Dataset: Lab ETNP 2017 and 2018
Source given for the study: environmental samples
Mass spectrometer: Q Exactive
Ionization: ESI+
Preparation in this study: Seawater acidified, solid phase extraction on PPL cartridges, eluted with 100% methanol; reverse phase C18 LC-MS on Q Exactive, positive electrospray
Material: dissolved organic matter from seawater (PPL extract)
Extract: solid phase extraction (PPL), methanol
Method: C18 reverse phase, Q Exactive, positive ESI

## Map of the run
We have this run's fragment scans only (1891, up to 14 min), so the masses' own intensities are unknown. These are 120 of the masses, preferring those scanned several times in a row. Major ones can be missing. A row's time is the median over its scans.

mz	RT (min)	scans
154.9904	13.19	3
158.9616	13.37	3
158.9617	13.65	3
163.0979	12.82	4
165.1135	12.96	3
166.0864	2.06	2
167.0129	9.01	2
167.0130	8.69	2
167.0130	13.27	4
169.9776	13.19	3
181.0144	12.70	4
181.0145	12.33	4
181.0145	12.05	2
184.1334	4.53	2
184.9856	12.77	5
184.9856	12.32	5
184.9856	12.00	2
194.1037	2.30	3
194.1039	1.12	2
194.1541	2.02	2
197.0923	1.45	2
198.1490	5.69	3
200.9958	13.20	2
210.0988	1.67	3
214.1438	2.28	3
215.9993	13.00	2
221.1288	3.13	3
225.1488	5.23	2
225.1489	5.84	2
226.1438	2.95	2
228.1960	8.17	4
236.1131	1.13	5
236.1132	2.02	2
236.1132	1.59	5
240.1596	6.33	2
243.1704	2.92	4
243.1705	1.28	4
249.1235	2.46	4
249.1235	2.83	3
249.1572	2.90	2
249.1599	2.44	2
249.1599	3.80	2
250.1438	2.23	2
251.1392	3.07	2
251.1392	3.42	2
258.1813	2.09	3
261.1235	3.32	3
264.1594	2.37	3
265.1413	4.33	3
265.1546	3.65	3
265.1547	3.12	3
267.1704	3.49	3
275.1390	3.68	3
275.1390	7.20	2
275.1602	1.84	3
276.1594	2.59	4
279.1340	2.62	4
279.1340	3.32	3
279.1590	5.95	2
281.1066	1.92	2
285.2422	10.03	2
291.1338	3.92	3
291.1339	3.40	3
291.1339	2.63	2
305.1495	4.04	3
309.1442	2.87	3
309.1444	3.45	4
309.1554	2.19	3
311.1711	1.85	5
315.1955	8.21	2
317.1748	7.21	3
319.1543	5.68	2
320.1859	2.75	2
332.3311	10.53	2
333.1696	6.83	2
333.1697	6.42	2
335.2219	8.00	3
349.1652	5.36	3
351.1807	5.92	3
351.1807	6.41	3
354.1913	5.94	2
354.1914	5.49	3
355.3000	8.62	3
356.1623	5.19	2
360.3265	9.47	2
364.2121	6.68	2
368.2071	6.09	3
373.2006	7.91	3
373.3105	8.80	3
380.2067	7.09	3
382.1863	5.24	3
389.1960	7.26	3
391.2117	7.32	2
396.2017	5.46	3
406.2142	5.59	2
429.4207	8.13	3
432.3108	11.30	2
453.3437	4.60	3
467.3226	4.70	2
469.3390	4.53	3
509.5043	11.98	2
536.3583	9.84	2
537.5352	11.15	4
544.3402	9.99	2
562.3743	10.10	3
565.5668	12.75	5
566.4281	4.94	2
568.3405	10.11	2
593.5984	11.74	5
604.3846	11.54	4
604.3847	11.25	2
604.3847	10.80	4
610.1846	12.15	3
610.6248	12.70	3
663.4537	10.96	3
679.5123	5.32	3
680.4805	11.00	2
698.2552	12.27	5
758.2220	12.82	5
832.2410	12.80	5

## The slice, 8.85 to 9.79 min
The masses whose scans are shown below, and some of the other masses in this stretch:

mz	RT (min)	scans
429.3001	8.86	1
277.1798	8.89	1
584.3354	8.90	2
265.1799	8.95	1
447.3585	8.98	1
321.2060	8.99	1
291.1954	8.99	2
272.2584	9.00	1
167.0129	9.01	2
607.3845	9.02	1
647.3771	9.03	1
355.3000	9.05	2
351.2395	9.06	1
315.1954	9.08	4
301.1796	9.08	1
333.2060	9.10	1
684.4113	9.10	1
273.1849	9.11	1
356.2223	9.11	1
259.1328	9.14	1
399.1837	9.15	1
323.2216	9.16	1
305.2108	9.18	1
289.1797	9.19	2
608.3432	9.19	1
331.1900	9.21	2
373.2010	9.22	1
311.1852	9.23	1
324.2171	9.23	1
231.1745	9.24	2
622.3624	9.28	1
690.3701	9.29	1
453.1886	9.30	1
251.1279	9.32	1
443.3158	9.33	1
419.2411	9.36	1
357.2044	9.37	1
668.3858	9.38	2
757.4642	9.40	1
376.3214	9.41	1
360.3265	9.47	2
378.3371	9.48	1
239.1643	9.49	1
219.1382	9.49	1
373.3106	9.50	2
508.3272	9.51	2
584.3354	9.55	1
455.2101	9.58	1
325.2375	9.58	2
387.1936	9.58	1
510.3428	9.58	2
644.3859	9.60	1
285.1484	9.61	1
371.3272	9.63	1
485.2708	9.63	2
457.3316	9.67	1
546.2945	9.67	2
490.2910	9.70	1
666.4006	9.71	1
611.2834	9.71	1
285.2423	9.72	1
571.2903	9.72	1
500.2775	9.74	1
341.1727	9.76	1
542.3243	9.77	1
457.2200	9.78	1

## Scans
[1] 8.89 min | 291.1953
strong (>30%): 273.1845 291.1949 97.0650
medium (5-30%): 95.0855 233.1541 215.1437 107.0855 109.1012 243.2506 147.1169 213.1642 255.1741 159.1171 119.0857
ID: Composition C18H27O3+; not identified further.
Peak assignments:
m/z 95.0855 C7H11+
m/z 97.0650 C6H9O+
m/z 107.0855 C8H11+
m/z 109.1012 C8H13+
m/z 119.0857 C9H11+
m/z 147.1169 C11H15+
m/z 159.1171 C12H15+
m/z 213.1642 C16H21+ (C2H6O3 lost)
m/z 215.1437 C15H19O+ (C3H8O2 lost)
m/z 233.1541 C15H21O2+ (C3H6O lost)
m/z 255.1741 C18H23O+ (2 H2O lost)
m/z 273.1845 C18H25O2+ (H2O lost)
m/z 291.1949 C18H27O3+ precursor

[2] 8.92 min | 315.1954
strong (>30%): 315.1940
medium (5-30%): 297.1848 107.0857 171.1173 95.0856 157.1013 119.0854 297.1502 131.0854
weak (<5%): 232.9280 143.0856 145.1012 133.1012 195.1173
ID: Composition C20H27O3+; not identified further.
Peak assignments:
m/z 95.0856 C7H11+
m/z 107.0857 C8H11+
m/z 119.0854 C9H11+
m/z 131.0854 C10H11+
m/z 143.0856 C11H11+
m/z 145.1012 C11H13+
m/z 157.1013 C12H13+
m/z 171.1173 C13H15+
m/z 195.1173 C15H15+
m/z 297.1848 C20H25O2+ (H2O lost)
m/z 315.1940 C20H27O3+ precursor

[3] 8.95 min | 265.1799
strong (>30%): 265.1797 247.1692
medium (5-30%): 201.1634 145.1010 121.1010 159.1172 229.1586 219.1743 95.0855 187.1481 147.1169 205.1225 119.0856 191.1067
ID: C16H25O3+; most likely C16H24O3 as [M+H]+. No structure assigned.
Peak assignments:
m/z 95.0855 C7H11+
m/z 119.0856 C9H11+
m/z 145.1010 C11H13+
m/z 147.1169 C11H15+
m/z 159.1172 C12H15+
m/z 187.1481 C14H19+ (C2H6O3 lost)
m/z 191.1067 C12H15O2+ (C4H10O lost)
m/z 201.1634 C15H21+ (CH2O2 + H2O lost)
m/z 205.1225 C13H17O2+ (C3H8O lost)
m/z 219.1743 C15H23O+ (CH2O2 lost)
m/z 229.1586 C16H21O+ (2 H2O lost)
m/z 247.1692 C16H23O2+ (H2O lost)
m/z 265.1797 C16H25O3+ precursor

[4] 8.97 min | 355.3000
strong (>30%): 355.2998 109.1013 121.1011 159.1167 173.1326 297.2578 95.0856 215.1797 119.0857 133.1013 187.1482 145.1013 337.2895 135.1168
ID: Composition C25H39O+; not identified further.
Peak assignments:
m/z 95.0856 C7H11+
m/z 109.1013 C8H13+
m/z 119.0857 C9H11+
m/z 135.1168 C10H15+
m/z 145.1013 C11H13+
m/z 159.1167 C12H15+
m/z 173.1326 C13H17+
m/z 187.1482 C14H19+
m/z 215.1797 C16H23+
m/z 297.2578 C22H33+ (C3H6O lost)
m/z 337.2895 C25H37+ (H2O lost)
m/z 355.2998 C25H39O+ precursor

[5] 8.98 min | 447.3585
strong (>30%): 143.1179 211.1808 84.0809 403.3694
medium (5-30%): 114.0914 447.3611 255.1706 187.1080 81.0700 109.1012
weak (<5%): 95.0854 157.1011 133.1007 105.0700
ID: C27H47N2O3+; most likely C27H46N2O3 as [M+H]+. No structure assigned.
Peak assignments:
m/z 81.0700 C6H9+
m/z 84.0809 C5H10N+
m/z 95.0854 C7H11+
m/z 109.1012 C8H13+
m/z 114.0914 C6H12NO+
m/z 143.1179 C7H15N2O+
m/z 187.1080 C8H15N2O3+
m/z 211.1808 C12H23N2O+
m/z 255.1706 C13H23N2O3+
m/z 403.3694 C26H47N2O+ (CO2 lost)
m/z 447.3611 C27H47N2O3+ precursor

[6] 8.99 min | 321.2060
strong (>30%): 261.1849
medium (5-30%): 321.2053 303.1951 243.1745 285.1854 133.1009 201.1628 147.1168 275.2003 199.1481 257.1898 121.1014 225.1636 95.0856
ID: Composition C19H29O4+; not identified further.
Peak assignments:
m/z 95.0856 C7H11+
m/z 147.1168 C11H15+
m/z 199.1481 C15H19+
m/z 225.1636 C17H21+
m/z 243.1745 C17H23O+ (C2H6O3 lost)
m/z 257.1898 C18H25O+ (CH2O2 + H2O lost)
m/z 261.1849 C17H25O2+ (C2H4O2 lost)
m/z 275.2003 C18H27O2+ (CH2O2 lost)
m/z 285.1854 C19H25O2+ (2 H2O lost)
m/z 303.1951 C19H27O3+ (H2O lost)
m/z 321.2053 C19H29O4+ precursor

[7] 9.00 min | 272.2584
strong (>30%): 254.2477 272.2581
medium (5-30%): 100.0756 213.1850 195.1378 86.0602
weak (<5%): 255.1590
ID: Composition C16H34NO2+; not identified further.
Peak assignments:
m/z 86.0602 C4H8NO+
m/z 100.0756 C5H10NO+
m/z 213.1850 C13H25O2+ (C3H9N lost)
m/z 254.2477 C16H32NO+ (H2O lost)
m/z 272.2581 C16H34NO2+ precursor

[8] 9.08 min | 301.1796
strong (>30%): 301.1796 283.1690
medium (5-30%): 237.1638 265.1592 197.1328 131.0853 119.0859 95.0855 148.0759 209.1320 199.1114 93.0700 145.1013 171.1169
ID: Composition C19H25O3+; not identified further.
Peak assignments:
m/z 93.0700 C7H9+
m/z 95.0855 C7H11+
m/z 119.0859 C9H11+
m/z 131.0853 C10H11+
m/z 145.1013 C11H13+
m/z 171.1169 C13H15+
m/z 197.1328 C15H17+
m/z 199.1114 C14H15O+
m/z 209.1320 C16H17+ (C3H8O3 lost)
m/z 237.1638 C18H21+ (CH2O2 + H2O lost)
m/z 265.1592 C19H21O+ (2 H2O lost)
m/z 283.1690 C19H23O2+ (H2O lost)
m/z 301.1796 C19H25O3+ precursor

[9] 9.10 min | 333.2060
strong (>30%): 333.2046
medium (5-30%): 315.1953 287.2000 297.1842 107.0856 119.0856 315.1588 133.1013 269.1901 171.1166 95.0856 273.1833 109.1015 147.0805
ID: C20H29O4+; most likely C20H28O4 as [M+H]+. No structure assigned.
Peak assignments:
m/z 95.0856 C7H11+
m/z 107.0856 C8H11+
m/z 109.1015 C8H13+
m/z 119.0856 C9H11+
m/z 147.0805 C10H11O+
m/z 171.1166 C13H15+
m/z 269.1901 C19H25O+ (CH2O2 + H2O lost)
m/z 287.2000 C19H27O2+ (CH2O2 lost)
m/z 297.1842 C20H25O2+ (2 H2O lost)
m/z 315.1953 C20H27O3+ (H2O lost)
m/z 333.2046 C20H29O4+ precursor

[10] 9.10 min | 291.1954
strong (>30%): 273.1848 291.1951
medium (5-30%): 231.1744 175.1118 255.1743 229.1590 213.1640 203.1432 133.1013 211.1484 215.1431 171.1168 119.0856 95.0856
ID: C18H27O3+; most likely C18H26O3 as [M+H]+. No structure assigned.
Peak assignments:
m/z 95.0856 C7H11+
m/z 119.0856 C9H11+
m/z 171.1168 C13H15+
m/z 175.1118 C12H15O+
m/z 203.1432 C14H19O+ (C4H8O2 lost)
m/z 211.1484 C16H19+
m/z 213.1640 C16H21+ (C2H6O3 lost)
m/z 215.1431 C15H19O+ (C3H8O2 lost)
m/z 229.1590 C16H21O+ (C2H6O2 lost)
m/z 231.1744 C16H23O+ (C2H4O2 lost)
m/z 255.1743 C18H23O+ (2 H2O lost)
m/z 273.1848 C18H25O2+ (H2O lost)
m/z 291.1951 C18H27O3+ precursor

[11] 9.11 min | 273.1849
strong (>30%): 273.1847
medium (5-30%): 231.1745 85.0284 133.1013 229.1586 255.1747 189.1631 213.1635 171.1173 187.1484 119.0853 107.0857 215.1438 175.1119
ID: Composition C18H25O2+; not identified further.
Peak assignments:
m/z 85.0284 C4H5O2+
m/z 107.0857 C8H11+
m/z 119.0853 C9H11+
m/z 171.1173 C13H15+
m/z 175.1119 C12H15O+ (C6H10O lost)
m/z 187.1484 C14H19+ (C4H6O2 lost)
m/z 189.1631 C14H21+ (C4H4O2 lost)
m/z 213.1635 C16H21+ (C2H4O2 lost)
m/z 215.1438 C15H19O+ (C3H6O lost)
m/z 229.1586 C16H21O+ (C2H4O lost)
m/z 231.1745 C16H23O+ (C2H2O lost)
m/z 255.1747 C18H23O+ (H2O lost)
m/z 273.1847 C18H25O2+ precursor

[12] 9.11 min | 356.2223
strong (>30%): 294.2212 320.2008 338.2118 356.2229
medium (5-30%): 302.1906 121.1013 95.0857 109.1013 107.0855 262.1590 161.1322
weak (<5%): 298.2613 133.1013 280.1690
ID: Composition C22H30NO3+; not identified further.
Peak assignments:
m/z 95.0857 C7H11+
m/z 107.0855 C8H11+
m/z 109.1013 C8H13+
m/z 161.1322 C12H17+
m/z 262.1590 C19H20N+
m/z 280.1690 C19H22NO+ (C3H8O2 lost)
m/z 294.2212 C21H28N+ (CH2O3 lost)
m/z 302.1906 C22H24N+ (3 H2O lost)
m/z 320.2008 C22H26NO+ (2 H2O lost)
m/z 338.2118 C22H28NO2+ (H2O lost)
m/z 356.2229 C22H30NO3+ precursor

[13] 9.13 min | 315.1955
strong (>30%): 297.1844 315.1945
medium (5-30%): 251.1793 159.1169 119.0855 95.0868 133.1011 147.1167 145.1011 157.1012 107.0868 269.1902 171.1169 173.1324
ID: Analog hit: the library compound | CC1CCC2(CO)C(C(=O)O)=CCCC2C1(C)CCC(CO)CCO | [M+H-2H2O]+ | delta -4.0313 | -H4. That gives C20H27O3+. The formula is firmer than the structure.
Peak assignments:
m/z 119.0855 C9H11+
m/z 145.1011 C11H13+
m/z 147.1167 C11H15+
m/z 157.1012 C12H13+
m/z 159.1169 C12H15+
m/z 171.1169 C13H15+
m/z 173.1324 C13H17+
m/z 251.1793 C19H23+ (CH2O2 + H2O lost)
m/z 269.1902 C19H25O+ (CH2O2 lost)
m/z 297.1844 C20H25O2+ (H2O lost)
m/z 315.1945 C20H27O3+ precursor

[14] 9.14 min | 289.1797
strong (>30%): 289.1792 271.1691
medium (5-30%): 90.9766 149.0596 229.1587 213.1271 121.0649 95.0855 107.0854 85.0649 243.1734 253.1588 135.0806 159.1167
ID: Composition C18H25O3+; not identified further.
Peak assignments:
m/z 85.0649 C5H9O+
m/z 95.0855 C7H11+
m/z 107.0854 C8H11+
m/z 121.0649 C8H9O+
m/z 135.0806 C9H11O+
m/z 149.0596 C9H9O2+
m/z 159.1167 C12H15+
m/z 213.1271 C15H17O+ (C3H8O2 lost)
m/z 229.1587 C16H21O+ (C2H4O2 lost)
m/z 253.1588 C18H21O+ (2 H2O lost)
m/z 271.1691 C18H23O2+ (H2O lost)
m/z 289.1792 C18H25O3+ precursor

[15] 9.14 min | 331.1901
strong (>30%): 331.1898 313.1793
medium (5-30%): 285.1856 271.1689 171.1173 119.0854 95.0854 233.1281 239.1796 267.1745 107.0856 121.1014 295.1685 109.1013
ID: Composition C20H27O4+; not identified further.
Peak assignments:
m/z 95.0854 C7H11+
m/z 107.0856 C8H11+
m/z 109.1013 C8H13+
m/z 119.0854 C9H11+
m/z 171.1173 C13H15+
m/z 239.1796 C18H23+ (C2H4O4 lost)
m/z 267.1745 C19H23O+ (CH2O2 + H2O lost)
m/z 271.1689 C18H23O2+ (C2H4O2 lost)
m/z 285.1856 C19H25O2+ (CH2O2 lost)
m/z 295.1685 C20H23O2+ (2 H2O lost)
m/z 313.1793 C20H25O3+ (H2O lost)
m/z 331.1898 C20H27O4+ precursor

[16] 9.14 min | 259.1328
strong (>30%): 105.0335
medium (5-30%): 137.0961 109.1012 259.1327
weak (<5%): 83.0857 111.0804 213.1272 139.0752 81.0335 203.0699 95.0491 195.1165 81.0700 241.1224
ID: Composition C16H19O3+; not identified further.
Peak assignments:
m/z 105.0335 C7H5O+
m/z 109.1012 C8H13+
m/z 137.0961 C9H13O+
m/z 259.1327 C16H19O3+ precursor

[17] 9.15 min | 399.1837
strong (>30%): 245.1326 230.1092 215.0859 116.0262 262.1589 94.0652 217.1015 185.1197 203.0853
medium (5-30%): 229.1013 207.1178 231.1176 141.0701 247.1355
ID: Ion formula probably C23H28ClN2O2+.
Peak assignments:
m/z 94.0652 C6H8N+
m/z 116.0262 C5H7ClN+
m/z 141.0701 C11H9+
m/z 185.1197 C13H15N+•
m/z 203.0853 C16H11+
m/z 207.1178 C16H15+
m/z 215.0859 C17H11+
m/z 217.1015 C17H13+
m/z 230.1092 C18H14+•
m/z 231.1176 C18H15+
m/z 245.1326 C19H17+
m/z 262.1589 C19H20N+
Ranked candidates for C23H27ClN2O2 [M+H]+:
Pinoxepin, OCCN1CCN(CCC=C2c3ccccc3COc3ccc(Cl)cc32)CC1 (49%)
something else (51%)

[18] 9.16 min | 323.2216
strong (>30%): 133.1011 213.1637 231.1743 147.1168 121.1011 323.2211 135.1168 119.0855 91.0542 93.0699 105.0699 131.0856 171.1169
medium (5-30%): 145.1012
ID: Composition C19H31O4+; not identified further.
Peak assignments:
m/z 91.0542 C7H7+
m/z 93.0699 C7H9+
m/z 105.0699 C8H9+
m/z 119.0855 C9H11+
m/z 131.0856 C10H11+
m/z 135.1168 C10H15+
m/z 145.1012 C11H13+
m/z 147.1168 C11H15+
m/z 171.1169 C13H15+
m/z 213.1637 C16H21+
m/z 231.1743 C16H23O+ (C3H8O3 lost)
m/z 323.2211 C19H31O4+ precursor

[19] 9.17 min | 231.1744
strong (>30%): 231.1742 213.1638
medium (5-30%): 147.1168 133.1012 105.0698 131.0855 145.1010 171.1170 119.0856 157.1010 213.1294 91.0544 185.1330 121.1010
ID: Composition C16H23O+; not identified further.
Peak assignments:
m/z 91.0544 C7H7+
m/z 105.0698 C8H9+
m/z 119.0856 C9H11+
m/z 131.0855 C10H11+
m/z 145.1010 C11H13+ (C5H10O lost)
m/z 147.1168 C11H15+ (C5H8O lost)
m/z 157.1010 C12H13+ (C4H10O lost)
m/z 171.1170 C13H15+ (C3H8O lost)
m/z 185.1330 C14H17+ (C2H6O lost)
m/z 213.1638 C16H21+ (H2O lost)
m/z 231.1742 C16H23O+ precursor

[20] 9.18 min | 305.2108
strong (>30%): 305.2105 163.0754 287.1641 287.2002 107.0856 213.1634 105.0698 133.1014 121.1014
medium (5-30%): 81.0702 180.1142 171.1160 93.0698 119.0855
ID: Composition C19H29O3+; not identified further.
Peak assignments:
m/z 81.0702 C6H9+
m/z 93.0698 C7H9+
m/z 105.0698 C8H9+
m/z 107.0856 C8H11+
m/z 119.0855 C9H11+
m/z 163.0754 C10H11O2+
m/z 171.1160 C13H15+
m/z 180.1142 C11H16O2+•
m/z 213.1634 C16H21+ (C3H8O3 lost)
m/z 287.2002 C19H27O2+ (H2O lost)
m/z 305.2105 C19H29O3+ precursor

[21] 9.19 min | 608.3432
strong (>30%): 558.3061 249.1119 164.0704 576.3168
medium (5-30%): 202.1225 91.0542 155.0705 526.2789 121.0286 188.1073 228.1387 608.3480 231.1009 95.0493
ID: Losses from the precursor: CH4O to 576.3168. Tentative formulas, best first: C32H50NO10+, score 0.81. If right, neutral C32H46O10, [M+NH4]+. If C32H50NO10+: fragments: 576.3168 C31H46NO9+, 558.3061 C31H44NO8+, 526.2789 C30H40NO7+, 249.1119 C14H17O4+, 231.1009 C14H15O3+, 228.1387 C15H18NO+, 202.1225 C13H16NO+, 188.1073 C12H14NO+, 164.0704 C9H10NO2+, 155.0705 C8H11O3+, 121.0286 C7H5O2+, 95.0493 C6H7O+, 91.0542 C7H7+.

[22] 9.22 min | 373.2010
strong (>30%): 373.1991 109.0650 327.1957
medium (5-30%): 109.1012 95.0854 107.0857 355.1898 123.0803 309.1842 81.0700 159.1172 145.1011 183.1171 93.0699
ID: Composition C22H29O5+; not identified further.
Peak assignments:
m/z 81.0700 C6H9+
m/z 93.0699 C7H9+
m/z 95.0854 C7H11+
m/z 107.0857 C8H11+
m/z 109.0650 C7H9O+
m/z 109.1012 C8H13+
m/z 123.0803 C8H11O+
m/z 145.1011 C11H13+
m/z 159.1172 C12H15+
m/z 183.1171 C14H15+
m/z 309.1842 C21H25O2+ (CH2O2 + H2O lost)
m/z 327.1957 C21H27O3+ (CH2O2 lost)
m/z 355.1898 C22H27O4+ (H2O lost)
m/z 373.1991 C22H29O5+ precursor

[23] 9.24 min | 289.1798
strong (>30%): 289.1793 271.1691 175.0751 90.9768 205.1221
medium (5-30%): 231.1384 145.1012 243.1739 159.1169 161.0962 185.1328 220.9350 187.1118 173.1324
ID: Composition C18H25O3+; not identified further.
Peak assignments:
m/z 145.1012 C11H13+
m/z 159.1169 C12H15+
m/z 161.0962 C11H13O+
m/z 173.1324 C13H17+
m/z 175.0751 C11H11O2+
m/z 185.1328 C14H17+
m/z 187.1118 C13H15O+
m/z 205.1221 C13H17O2+ (C5H8O lost)
m/z 231.1384 C15H19O2+ (C3H6O lost)
m/z 243.1739 C17H23O+ (CH2O2 lost)
m/z 271.1691 C18H23O2+ (H2O lost)
m/z 289.1793 C18H25O3+ precursor
Ranked candidates for C18H24O3 [M+H]+:
CC(=O)C=CC=C(C)C=CC1=C(C)C(=O)C(O)CC1(C)C (19%)
CC(C=CC1(O)C(C)=C(C2CC2)C(=O)CC1(C)C)=CC=O (7%)
something else (74%)

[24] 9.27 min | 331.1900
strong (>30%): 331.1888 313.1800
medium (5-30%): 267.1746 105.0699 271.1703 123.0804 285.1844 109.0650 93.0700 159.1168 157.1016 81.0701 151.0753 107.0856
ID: Composition C20H27O4+; not identified further.
Peak assignments:
m/z 81.0701 C6H9+
m/z 93.0700 C7H9+
m/z 105.0699 C8H9+
m/z 107.0856 C8H11+
m/z 109.0650 C7H9O+
m/z 123.0804 C8H11O+
m/z 151.0753 C9H11O2+
m/z 157.1016 C12H13+
m/z 159.1168 C12H15+
m/z 267.1746 C19H23O+ (CH2O2 + H2O lost)
m/z 285.1844 C19H25O2+ (CH2O2 lost)
m/z 313.1800 C20H25O3+ (H2O lost)
m/z 331.1888 C20H27O4+ precursor

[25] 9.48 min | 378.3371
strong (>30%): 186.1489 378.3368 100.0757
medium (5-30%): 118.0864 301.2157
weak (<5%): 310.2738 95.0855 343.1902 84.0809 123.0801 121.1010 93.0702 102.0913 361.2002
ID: Ion formula probably C24H44NO2+.
Peak assignments:
m/z 100.0757 C5H10NO+
m/z 118.0864 C5H12NO2+
m/z 186.1489 C10H20NO2+
m/z 378.3368 C24H44NO2+ precursor

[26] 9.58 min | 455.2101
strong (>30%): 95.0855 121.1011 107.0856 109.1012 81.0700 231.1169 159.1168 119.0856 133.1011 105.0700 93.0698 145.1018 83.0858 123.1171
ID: Small ions: 159.1168 C12H15+, 145.1018 C11H13+, 123.1171 C9H15+, 119.0856 C9H11+, 109.1012 C8H13+, 107.0856 C8H11+, 105.0700 C8H9+, 95.0855 C7H11+, 93.0698 C7H9+, 83.0858 C6H11+, 81.0700 C6H9+.

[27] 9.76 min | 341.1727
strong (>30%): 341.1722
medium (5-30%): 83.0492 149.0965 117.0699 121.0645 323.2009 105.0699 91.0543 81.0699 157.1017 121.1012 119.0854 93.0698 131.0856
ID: Ion formula probably C19H26NaO4+.
Peak assignments:
m/z 81.0699 C6H9+
m/z 83.0492 C5H7O+
m/z 91.0543 C7H7+
m/z 93.0698 C7H9+
m/z 105.0699 C8H9+
m/z 117.0699 C9H9+
m/z 119.0854 C9H11+
m/z 121.0645 C8H9O+
m/z 131.0856 C10H11+
m/z 149.0965 C10H13O+
m/z 157.1017 C12H13+
m/z 341.1722 C19H26NaO4+ precursor

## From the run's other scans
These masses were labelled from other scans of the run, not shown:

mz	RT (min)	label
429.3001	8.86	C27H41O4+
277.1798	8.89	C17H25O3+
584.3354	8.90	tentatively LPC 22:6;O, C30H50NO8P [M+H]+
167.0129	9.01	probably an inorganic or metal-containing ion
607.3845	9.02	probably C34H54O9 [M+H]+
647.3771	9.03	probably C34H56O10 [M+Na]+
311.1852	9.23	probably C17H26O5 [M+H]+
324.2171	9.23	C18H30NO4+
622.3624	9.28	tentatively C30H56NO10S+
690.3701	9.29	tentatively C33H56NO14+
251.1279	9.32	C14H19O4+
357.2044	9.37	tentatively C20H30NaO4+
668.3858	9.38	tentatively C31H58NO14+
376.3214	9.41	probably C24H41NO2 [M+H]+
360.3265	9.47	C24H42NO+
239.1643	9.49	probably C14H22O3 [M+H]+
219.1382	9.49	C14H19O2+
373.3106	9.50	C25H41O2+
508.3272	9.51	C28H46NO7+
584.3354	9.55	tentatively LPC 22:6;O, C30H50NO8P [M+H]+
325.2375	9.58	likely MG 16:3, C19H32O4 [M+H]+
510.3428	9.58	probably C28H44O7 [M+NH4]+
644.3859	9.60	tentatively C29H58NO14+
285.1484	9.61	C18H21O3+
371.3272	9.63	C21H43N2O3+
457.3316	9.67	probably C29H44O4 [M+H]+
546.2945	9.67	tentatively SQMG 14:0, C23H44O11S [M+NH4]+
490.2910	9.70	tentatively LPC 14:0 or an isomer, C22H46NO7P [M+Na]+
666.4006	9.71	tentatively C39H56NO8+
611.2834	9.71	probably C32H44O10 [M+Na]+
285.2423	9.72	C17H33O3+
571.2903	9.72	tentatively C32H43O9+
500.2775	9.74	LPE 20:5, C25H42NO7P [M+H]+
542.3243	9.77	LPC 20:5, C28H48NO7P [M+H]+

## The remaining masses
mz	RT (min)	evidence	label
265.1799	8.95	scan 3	probably C16H24O3 [M+H]+
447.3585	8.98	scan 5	probably C27H46N2O3 [M+H]+
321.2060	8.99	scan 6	C19H29O4+
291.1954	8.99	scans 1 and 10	probably C18H26O3 [M+H]+
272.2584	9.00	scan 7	C16H34NO2+
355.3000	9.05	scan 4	C25H39O+
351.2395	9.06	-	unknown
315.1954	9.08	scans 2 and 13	C20H27O3+
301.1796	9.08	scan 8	C19H25O3+
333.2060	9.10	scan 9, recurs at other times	probably C20H28O4 [M+H]+ (perhaps background, or a peak's tail)
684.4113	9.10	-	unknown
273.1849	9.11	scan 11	C18H25O2+
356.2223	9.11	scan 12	C22H30NO3+
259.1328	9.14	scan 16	C16H19O3+
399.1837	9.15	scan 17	tentatively C23H28ClN2O2+
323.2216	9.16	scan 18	C19H31O4+
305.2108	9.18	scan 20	C19H29O3+
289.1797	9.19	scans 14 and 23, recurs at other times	C18H25O3+ (perhaps background, or a peak's tail)
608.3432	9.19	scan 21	unknown
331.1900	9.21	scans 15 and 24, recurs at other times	C20H27O4+ (perhaps background, or a peak's tail)
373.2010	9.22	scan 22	C22H29O5+
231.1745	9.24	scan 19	C16H23O+
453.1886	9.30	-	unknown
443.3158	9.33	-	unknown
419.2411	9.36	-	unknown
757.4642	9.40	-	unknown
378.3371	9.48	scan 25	tentatively C24H44NO2+
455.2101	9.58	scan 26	unknown
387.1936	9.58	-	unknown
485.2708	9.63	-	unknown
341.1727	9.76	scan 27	tentatively C19H26NaO4+
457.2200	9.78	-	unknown